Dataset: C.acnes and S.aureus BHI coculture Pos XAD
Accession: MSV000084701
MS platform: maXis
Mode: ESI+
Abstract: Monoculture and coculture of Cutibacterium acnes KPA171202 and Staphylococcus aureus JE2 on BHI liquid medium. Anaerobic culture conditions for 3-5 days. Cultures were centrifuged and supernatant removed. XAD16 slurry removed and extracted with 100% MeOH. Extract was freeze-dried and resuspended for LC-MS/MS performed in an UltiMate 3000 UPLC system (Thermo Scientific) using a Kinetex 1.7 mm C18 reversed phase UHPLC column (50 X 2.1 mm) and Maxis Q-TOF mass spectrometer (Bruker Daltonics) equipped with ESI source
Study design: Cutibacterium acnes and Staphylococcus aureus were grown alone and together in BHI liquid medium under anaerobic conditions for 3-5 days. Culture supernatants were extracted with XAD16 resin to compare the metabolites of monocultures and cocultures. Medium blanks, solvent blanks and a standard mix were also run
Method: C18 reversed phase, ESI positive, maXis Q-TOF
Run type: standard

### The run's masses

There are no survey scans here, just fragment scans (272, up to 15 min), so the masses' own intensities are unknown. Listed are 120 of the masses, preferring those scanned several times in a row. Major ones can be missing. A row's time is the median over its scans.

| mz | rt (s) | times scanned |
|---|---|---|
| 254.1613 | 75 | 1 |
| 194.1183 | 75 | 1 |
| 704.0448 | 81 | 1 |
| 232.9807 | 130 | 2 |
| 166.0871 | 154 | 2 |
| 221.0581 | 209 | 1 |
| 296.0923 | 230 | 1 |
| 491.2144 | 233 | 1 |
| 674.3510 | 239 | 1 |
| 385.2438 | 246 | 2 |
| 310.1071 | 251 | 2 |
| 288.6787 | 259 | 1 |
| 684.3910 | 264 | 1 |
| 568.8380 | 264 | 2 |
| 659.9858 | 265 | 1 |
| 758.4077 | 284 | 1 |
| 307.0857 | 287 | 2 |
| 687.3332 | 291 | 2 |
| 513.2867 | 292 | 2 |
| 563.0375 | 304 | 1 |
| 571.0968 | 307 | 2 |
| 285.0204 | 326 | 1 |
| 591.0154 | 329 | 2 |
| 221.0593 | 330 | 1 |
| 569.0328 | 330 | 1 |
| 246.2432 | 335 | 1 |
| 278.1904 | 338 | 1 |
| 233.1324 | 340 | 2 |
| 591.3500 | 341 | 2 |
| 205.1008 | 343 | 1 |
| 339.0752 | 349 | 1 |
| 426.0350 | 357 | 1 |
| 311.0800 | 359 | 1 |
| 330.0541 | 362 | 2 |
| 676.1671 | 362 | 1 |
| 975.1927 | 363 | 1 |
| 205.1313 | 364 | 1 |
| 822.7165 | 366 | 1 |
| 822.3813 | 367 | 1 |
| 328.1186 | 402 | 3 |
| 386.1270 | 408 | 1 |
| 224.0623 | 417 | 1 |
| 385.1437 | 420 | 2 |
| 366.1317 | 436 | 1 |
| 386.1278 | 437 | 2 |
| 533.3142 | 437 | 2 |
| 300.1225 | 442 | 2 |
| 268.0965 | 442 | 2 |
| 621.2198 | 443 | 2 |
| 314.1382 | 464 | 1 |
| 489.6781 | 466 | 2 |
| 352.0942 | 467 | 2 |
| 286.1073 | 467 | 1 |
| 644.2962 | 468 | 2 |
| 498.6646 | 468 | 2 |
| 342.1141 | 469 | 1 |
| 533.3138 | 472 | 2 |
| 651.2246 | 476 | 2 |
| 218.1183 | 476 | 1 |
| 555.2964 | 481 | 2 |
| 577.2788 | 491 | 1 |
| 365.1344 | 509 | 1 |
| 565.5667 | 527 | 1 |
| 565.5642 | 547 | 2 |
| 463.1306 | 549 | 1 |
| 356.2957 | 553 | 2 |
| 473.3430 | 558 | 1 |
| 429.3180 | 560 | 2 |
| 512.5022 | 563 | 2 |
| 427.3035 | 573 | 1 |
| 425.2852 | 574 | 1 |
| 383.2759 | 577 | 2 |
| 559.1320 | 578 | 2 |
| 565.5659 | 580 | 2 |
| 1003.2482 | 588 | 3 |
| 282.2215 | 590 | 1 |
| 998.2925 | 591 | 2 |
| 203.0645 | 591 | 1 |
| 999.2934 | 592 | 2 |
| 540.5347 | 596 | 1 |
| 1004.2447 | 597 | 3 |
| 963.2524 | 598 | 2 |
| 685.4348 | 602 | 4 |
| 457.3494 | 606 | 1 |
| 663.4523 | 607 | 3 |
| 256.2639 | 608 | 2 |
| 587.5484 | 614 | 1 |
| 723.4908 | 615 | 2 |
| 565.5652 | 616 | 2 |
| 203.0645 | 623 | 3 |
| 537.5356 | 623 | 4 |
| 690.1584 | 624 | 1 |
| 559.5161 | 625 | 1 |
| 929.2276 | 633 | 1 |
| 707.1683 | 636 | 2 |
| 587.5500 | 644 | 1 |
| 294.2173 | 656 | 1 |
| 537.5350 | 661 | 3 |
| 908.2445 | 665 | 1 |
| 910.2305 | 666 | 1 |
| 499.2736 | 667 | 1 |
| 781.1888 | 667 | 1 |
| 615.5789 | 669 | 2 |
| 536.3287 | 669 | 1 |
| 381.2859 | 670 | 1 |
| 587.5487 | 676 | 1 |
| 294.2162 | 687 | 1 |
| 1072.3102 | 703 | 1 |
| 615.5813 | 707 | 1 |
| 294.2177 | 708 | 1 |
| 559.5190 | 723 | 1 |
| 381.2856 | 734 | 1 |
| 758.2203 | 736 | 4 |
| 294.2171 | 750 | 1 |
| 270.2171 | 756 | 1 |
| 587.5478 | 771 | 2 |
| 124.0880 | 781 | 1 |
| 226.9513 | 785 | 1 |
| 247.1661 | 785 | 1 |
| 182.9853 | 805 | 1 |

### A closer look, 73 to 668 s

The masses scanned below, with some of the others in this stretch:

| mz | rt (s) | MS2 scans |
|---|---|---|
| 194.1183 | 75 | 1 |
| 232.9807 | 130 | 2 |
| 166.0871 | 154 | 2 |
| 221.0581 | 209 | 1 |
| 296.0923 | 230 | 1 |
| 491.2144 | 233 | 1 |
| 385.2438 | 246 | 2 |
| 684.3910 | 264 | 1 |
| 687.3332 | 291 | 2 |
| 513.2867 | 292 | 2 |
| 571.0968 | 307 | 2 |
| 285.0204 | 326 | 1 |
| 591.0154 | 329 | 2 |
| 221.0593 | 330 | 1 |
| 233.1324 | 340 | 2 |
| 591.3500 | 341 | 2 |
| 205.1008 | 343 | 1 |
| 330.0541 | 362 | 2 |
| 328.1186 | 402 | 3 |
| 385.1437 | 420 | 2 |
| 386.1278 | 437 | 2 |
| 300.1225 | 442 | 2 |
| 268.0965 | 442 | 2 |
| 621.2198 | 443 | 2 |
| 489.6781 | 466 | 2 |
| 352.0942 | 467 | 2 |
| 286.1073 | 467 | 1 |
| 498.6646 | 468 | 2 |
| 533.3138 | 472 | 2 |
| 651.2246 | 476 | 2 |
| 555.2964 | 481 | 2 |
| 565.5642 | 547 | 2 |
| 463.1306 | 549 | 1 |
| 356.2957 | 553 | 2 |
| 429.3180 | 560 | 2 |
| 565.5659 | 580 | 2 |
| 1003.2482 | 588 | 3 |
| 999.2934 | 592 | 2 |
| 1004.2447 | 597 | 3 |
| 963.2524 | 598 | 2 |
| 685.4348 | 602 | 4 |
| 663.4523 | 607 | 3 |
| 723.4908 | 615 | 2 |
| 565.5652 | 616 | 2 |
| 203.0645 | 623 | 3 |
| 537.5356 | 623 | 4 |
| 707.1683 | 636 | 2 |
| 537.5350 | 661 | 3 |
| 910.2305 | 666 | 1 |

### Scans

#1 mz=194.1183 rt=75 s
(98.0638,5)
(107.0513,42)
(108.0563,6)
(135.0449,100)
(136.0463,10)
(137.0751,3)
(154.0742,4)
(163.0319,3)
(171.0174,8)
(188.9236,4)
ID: Composition C11H16NO2+; not identified further. A better scan would help confirm this.

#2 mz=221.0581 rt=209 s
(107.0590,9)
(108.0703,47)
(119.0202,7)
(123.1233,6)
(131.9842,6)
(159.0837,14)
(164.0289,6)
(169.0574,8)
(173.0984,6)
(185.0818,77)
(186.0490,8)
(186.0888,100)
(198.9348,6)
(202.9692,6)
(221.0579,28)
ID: Ion C10H10ClN4+, likely [M+H]+ of C10H9ClN4; structure open. A better scan would help confirm this. Estimated probability 0.92.
Structure candidates for C10H9ClN4 [M+H]+, most likely first:
4-N-(5-chloropyrimidin-2-yl)benzene-1,4-diamine, Nc1ccc(Nc2ncc(Cl)cn2)cc1, p=19%
Nc1ccc(Nc2nccc(Cl)n2)cc1 (in silico), p=8%
4-N-(6-chloropyridazin-3-yl)benzene-1,4-diamine, Nc1ccc(Nc2ccc(Cl)nn2)cc1, p=3%
something else, p=70%
Peaks:
107.0590: C6H7N2+
185.0818: C10H9N4+
186.0888: C10H10N4+•
221.0579: C10H10ClN4+ precursor

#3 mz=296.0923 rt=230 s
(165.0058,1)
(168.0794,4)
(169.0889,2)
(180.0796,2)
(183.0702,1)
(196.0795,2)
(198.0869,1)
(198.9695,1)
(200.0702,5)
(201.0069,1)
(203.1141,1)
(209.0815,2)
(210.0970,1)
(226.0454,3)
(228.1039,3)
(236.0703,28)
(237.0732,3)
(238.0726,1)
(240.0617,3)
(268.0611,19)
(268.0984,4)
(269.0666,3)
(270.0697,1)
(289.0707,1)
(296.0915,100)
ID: Tentative composition C17H14NO4+. Estimated probability 0.70.
Peaks:
168.0794: C12H10N+
180.0796: C13H10N+
200.0702: C12H10NO2+
236.0703: C15H10NO2+
268.0611: C15H10NO4+
296.0915: C17H14NO4+ precursor

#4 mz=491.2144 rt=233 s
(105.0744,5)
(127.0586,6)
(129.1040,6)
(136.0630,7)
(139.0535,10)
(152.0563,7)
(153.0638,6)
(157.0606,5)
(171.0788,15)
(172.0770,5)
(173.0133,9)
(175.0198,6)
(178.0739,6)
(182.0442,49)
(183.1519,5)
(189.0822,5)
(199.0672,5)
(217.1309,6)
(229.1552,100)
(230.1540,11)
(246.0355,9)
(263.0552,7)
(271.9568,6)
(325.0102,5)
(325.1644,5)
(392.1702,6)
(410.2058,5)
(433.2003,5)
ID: Tentative composition C20H35N4O8S+. Estimated probability 0.68.
Peaks:
157.0606: C6H9N2O3+
182.0442: C8H8NO4+
229.1552: C11H21N2O3+
230.1540: C15H20NO+
433.2003: C19H33N2O7S+

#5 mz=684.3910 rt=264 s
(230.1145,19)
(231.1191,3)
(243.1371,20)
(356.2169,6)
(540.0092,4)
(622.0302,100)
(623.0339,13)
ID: Composition C31H54N7O10+; not identified further. A better scan would help confirm this. Some main peaks are unassigned, so the spectrum may be mixed.

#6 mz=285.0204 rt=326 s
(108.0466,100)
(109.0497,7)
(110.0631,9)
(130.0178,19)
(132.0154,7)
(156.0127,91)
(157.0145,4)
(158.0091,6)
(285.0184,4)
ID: Likely Sulfachloropyridazine, Nc1ccc(S(=O)(=O)Nc2ccc(Cl)nn2)cc1 (C10H9ClN4O2S, [M+H]+).

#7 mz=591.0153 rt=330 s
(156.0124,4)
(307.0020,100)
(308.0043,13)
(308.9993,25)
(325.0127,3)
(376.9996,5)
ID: Elutes with scan 6, and together they fit one molecule, C10H9ClN4O2S, as [M+H]+ there and [2M+Na]+ here. That would make the ion C20H18Cl2N8NaO4S2+.

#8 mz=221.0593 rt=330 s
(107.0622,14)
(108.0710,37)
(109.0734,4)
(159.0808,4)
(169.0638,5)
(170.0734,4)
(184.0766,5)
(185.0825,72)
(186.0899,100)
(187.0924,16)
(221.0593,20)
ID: Ion C10H10ClN4+, likely [M+H]+ of C10H9ClN4; structure open. A better scan would help confirm this. Estimated probability 0.91.
Structure candidates for C10H9ClN4 [M+H]+, most likely first:
4-N-(6-chloropyridazin-3-yl)benzene-1,4-diamine, Nc1ccc(Nc2ccc(Cl)nn2)cc1, p=26%
4-N-(5-chloropyrimidin-2-yl)benzene-1,4-diamine, Nc1ccc(Nc2ncc(Cl)cn2)cc1, p=4%
Nc1ccc(Nc2nccc(Cl)n2)cc1 (in silico), p=3%
something else, p=67%
Peaks:
185.0825: C10H9N4+
186.0899: C10H10N4+•
221.0593: C10H10ClN4+ precursor

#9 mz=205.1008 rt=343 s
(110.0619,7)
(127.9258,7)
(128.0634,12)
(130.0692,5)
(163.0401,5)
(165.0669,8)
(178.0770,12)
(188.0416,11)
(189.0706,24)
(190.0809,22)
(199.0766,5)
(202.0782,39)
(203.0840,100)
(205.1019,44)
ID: Tentative composition C16H13+. May be an in-source fragment.

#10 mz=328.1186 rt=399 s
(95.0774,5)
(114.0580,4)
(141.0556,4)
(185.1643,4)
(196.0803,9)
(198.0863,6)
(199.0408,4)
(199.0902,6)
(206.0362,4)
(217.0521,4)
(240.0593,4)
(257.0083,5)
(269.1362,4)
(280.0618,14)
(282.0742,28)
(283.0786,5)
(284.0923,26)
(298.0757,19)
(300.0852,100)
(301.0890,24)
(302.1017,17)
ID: Ion C18H18NO5+, likely [M+H]+ of C18H17NO5; structure open. A better scan would help confirm this. Estimated probability 0.86.
Peaks:
282.0742: C16H12NO4+
284.0923: C16H14NO4+
300.0852: C16H14NO5+
302.1017: C16H16NO5+

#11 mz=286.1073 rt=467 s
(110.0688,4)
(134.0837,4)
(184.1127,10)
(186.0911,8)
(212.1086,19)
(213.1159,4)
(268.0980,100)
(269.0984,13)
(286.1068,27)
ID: Tentative composition C16H16NO4+. Another ion of the same compound would help confirm this.

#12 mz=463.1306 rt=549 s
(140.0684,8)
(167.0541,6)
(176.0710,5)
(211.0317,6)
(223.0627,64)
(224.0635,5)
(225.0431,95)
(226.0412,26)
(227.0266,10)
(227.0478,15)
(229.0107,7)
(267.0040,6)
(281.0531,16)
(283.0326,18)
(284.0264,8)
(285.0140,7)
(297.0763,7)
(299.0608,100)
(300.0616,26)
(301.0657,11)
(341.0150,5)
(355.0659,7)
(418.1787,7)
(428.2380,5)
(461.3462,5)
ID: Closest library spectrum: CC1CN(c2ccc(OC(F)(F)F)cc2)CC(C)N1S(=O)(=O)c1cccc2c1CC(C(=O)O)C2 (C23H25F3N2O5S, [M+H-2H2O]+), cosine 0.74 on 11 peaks; too weak to name it.

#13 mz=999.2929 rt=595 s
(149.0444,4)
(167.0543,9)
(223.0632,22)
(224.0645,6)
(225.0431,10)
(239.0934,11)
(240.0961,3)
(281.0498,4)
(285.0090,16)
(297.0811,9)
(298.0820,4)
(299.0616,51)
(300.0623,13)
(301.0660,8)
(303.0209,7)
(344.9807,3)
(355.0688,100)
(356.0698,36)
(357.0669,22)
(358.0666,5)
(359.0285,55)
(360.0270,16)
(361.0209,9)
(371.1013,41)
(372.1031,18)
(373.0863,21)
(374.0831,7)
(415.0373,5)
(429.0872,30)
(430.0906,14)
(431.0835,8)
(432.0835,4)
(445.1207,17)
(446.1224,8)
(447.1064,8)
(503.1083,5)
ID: Likely siloxane background ion. Estimated probability 0.95.

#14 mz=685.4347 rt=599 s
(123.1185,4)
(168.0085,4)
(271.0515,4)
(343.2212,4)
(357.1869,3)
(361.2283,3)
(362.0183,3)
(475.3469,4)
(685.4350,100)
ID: Composition C42H63NaO4P+; not identified further. Another ion of the same compound would help confirm this. Estimated probability 0.93.

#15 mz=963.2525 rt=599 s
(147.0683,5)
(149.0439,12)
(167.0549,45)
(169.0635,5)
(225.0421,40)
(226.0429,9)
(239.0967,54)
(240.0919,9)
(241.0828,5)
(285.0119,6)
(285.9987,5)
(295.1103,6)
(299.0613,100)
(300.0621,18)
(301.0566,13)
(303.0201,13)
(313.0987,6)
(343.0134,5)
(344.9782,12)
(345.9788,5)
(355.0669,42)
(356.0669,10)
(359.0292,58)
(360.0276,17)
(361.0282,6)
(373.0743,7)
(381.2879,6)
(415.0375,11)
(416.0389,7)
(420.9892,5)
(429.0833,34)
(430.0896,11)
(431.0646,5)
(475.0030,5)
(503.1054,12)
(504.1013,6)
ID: Likely siloxane background ion. Estimated probability 0.95.

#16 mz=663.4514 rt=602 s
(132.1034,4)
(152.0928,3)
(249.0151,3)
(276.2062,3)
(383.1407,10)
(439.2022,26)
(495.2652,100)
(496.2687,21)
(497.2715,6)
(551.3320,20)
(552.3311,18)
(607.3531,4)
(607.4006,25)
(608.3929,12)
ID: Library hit: Tris(2,4-di-tert-butylphenyl)phosphate; C42H63O4P; [M+H]+; CC(C)(C)c1ccc(OP(=O)(Oc2ccc(C(C)(C)C)cc2C(C)(C)C)Oc2ccc(C(C)(C)C)cc2C(C)(C)C)c(C(C)(C)C)c1.
Peaks:
383.1407: C22H24O4P+
439.2022: C26H32O4P+
495.2652: C30H40O4P+
552.3311: C34H49O4P+•
608.3929: C38H57O4P+•

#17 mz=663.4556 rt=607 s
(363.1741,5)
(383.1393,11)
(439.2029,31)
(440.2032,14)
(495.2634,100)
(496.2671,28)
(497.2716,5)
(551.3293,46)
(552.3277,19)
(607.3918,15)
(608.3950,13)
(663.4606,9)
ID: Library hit: Tris(2,4-di-tert-butylphenyl)phosphate; C42H63O4P; [M+H]+; c1(C(C)(C)C)ccc(OP(=O)(Oc2ccc(C(C)(C)C)cc2C(C)(C)C)Oc2ccc(C(C)(C)C)cc2C(C)(C)C)c(C(C)(C)C)c1.
Peaks:
383.1393: C22H24O4P+
439.2029: C26H32O4P+
495.2634: C30H40O4P+
551.3293: C34H48O4P+
607.3918: C38H56O4P+
608.3950: C38H57O4P+•

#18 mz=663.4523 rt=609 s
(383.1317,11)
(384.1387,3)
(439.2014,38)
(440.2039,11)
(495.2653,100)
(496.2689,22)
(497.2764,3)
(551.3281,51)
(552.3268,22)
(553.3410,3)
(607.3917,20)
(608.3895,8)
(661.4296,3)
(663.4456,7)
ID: Tris(2,4-di-tert-butylphenyl)phosphate, C42H63O4P, [M+H]+, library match (level 2). SMILES CC(C)(C)c1ccc(OP(=O)(Oc2ccc(C(C)(C)C)cc2C(C)(C)C)Oc2ccc(C(C)(C)C)cc2C(C)(C)C)c(C(C)(C)C)c1 Regioisomers cannot be ruled out by MS2.
Peaks:
439.2014: C26H32O4P+
495.2653: C30H40O4P+
551.3281: C34H48O4P+
607.3917: C38H56O4P+
663.4456: C42H64O4P+ precursor

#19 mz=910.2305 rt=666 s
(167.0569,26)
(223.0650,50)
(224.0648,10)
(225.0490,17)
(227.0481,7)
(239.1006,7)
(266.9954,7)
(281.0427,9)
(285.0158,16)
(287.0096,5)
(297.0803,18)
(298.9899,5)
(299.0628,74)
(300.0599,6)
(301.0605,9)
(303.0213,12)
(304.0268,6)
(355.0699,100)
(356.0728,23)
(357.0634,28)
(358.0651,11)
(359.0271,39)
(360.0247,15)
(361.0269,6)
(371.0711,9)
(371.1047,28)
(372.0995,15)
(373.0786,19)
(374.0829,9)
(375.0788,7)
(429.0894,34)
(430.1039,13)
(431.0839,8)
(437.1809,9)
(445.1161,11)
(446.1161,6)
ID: Likely siloxane background ion. Estimated probability 0.95.

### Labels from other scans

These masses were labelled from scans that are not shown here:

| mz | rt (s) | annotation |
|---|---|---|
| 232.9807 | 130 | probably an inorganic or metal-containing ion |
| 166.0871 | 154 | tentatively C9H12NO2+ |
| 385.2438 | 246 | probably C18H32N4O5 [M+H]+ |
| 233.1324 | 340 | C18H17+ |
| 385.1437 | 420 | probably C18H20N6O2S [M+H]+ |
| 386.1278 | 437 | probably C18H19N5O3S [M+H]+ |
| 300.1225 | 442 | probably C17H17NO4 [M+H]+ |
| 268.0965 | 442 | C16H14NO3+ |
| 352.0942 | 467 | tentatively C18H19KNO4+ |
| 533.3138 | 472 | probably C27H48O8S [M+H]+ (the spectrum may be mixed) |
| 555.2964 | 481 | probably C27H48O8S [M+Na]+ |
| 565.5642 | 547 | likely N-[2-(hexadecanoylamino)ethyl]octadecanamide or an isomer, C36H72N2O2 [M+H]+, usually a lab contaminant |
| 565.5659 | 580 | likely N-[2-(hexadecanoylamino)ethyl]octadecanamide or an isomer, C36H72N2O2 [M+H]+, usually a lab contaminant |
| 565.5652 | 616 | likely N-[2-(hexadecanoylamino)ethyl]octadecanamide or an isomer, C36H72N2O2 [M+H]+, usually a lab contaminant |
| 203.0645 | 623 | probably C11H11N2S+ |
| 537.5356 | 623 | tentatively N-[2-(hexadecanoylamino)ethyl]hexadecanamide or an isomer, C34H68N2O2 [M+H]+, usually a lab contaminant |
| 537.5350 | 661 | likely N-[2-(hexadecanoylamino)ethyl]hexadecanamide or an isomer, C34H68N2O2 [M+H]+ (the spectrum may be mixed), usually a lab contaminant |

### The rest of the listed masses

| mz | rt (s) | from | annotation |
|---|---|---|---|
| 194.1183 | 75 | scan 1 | probably C11H16NO2+ |
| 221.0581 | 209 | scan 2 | probably C10H9ClN4 [M+H]+ |
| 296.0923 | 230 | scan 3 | tentatively C17H14NO4+ |
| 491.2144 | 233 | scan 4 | tentatively C20H35N4O8S+ |
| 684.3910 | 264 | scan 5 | probably C31H54N7O10+ (the spectrum may be mixed) |
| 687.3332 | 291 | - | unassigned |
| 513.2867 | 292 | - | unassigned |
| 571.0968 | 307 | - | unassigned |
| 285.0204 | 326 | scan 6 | likely Sulfachloropyridazine, C10H9ClN4O2S [M+H]+, often an added standard |
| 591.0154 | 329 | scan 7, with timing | probably [2M+Na]+ of the molecule that gives 285.0204 (likely Sulfachloropyridazine), often an added standard |
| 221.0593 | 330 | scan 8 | probably C10H9ClN4 [M+H]+ |
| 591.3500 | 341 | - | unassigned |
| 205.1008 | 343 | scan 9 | tentatively C16H13+ |
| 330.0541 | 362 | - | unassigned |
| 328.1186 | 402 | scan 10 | probably C18H17NO5 [M+H]+ |
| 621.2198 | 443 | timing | probably [2M+Na]+ of the molecule that gives 300.1225 (C17H17NO4) |
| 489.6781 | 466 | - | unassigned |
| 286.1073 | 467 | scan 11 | tentatively C16H16NO4+ |
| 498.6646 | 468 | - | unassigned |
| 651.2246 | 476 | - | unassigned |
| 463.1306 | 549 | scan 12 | unassigned |
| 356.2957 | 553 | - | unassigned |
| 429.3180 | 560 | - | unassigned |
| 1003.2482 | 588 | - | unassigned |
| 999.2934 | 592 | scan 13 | probably a siloxane background ion |
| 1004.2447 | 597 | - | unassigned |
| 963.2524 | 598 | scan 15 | probably a siloxane background ion |
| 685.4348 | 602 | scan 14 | probably C42H63NaO4P+ |
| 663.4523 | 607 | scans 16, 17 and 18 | putatively Tris(2,4-di-tert-butylphenyl)phosphate, C42H63O4P [M+H]+, usually a lab contaminant |
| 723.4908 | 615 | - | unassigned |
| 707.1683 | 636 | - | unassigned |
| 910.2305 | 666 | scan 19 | probably a siloxane background ion |

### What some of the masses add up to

- At 326 s, 2 masses probably come from one molecule, likely Sulfachloropyridazine (C10H9ClN4O2S), often an added standard: 285.0204 [M+H]+ and 591.0154 [2M+Na]+.
- At 442 s, 2 masses probably come from one molecule, C17H17NO4: 300.1225 [M+H]+ and 621.2198 [2M+Na]+.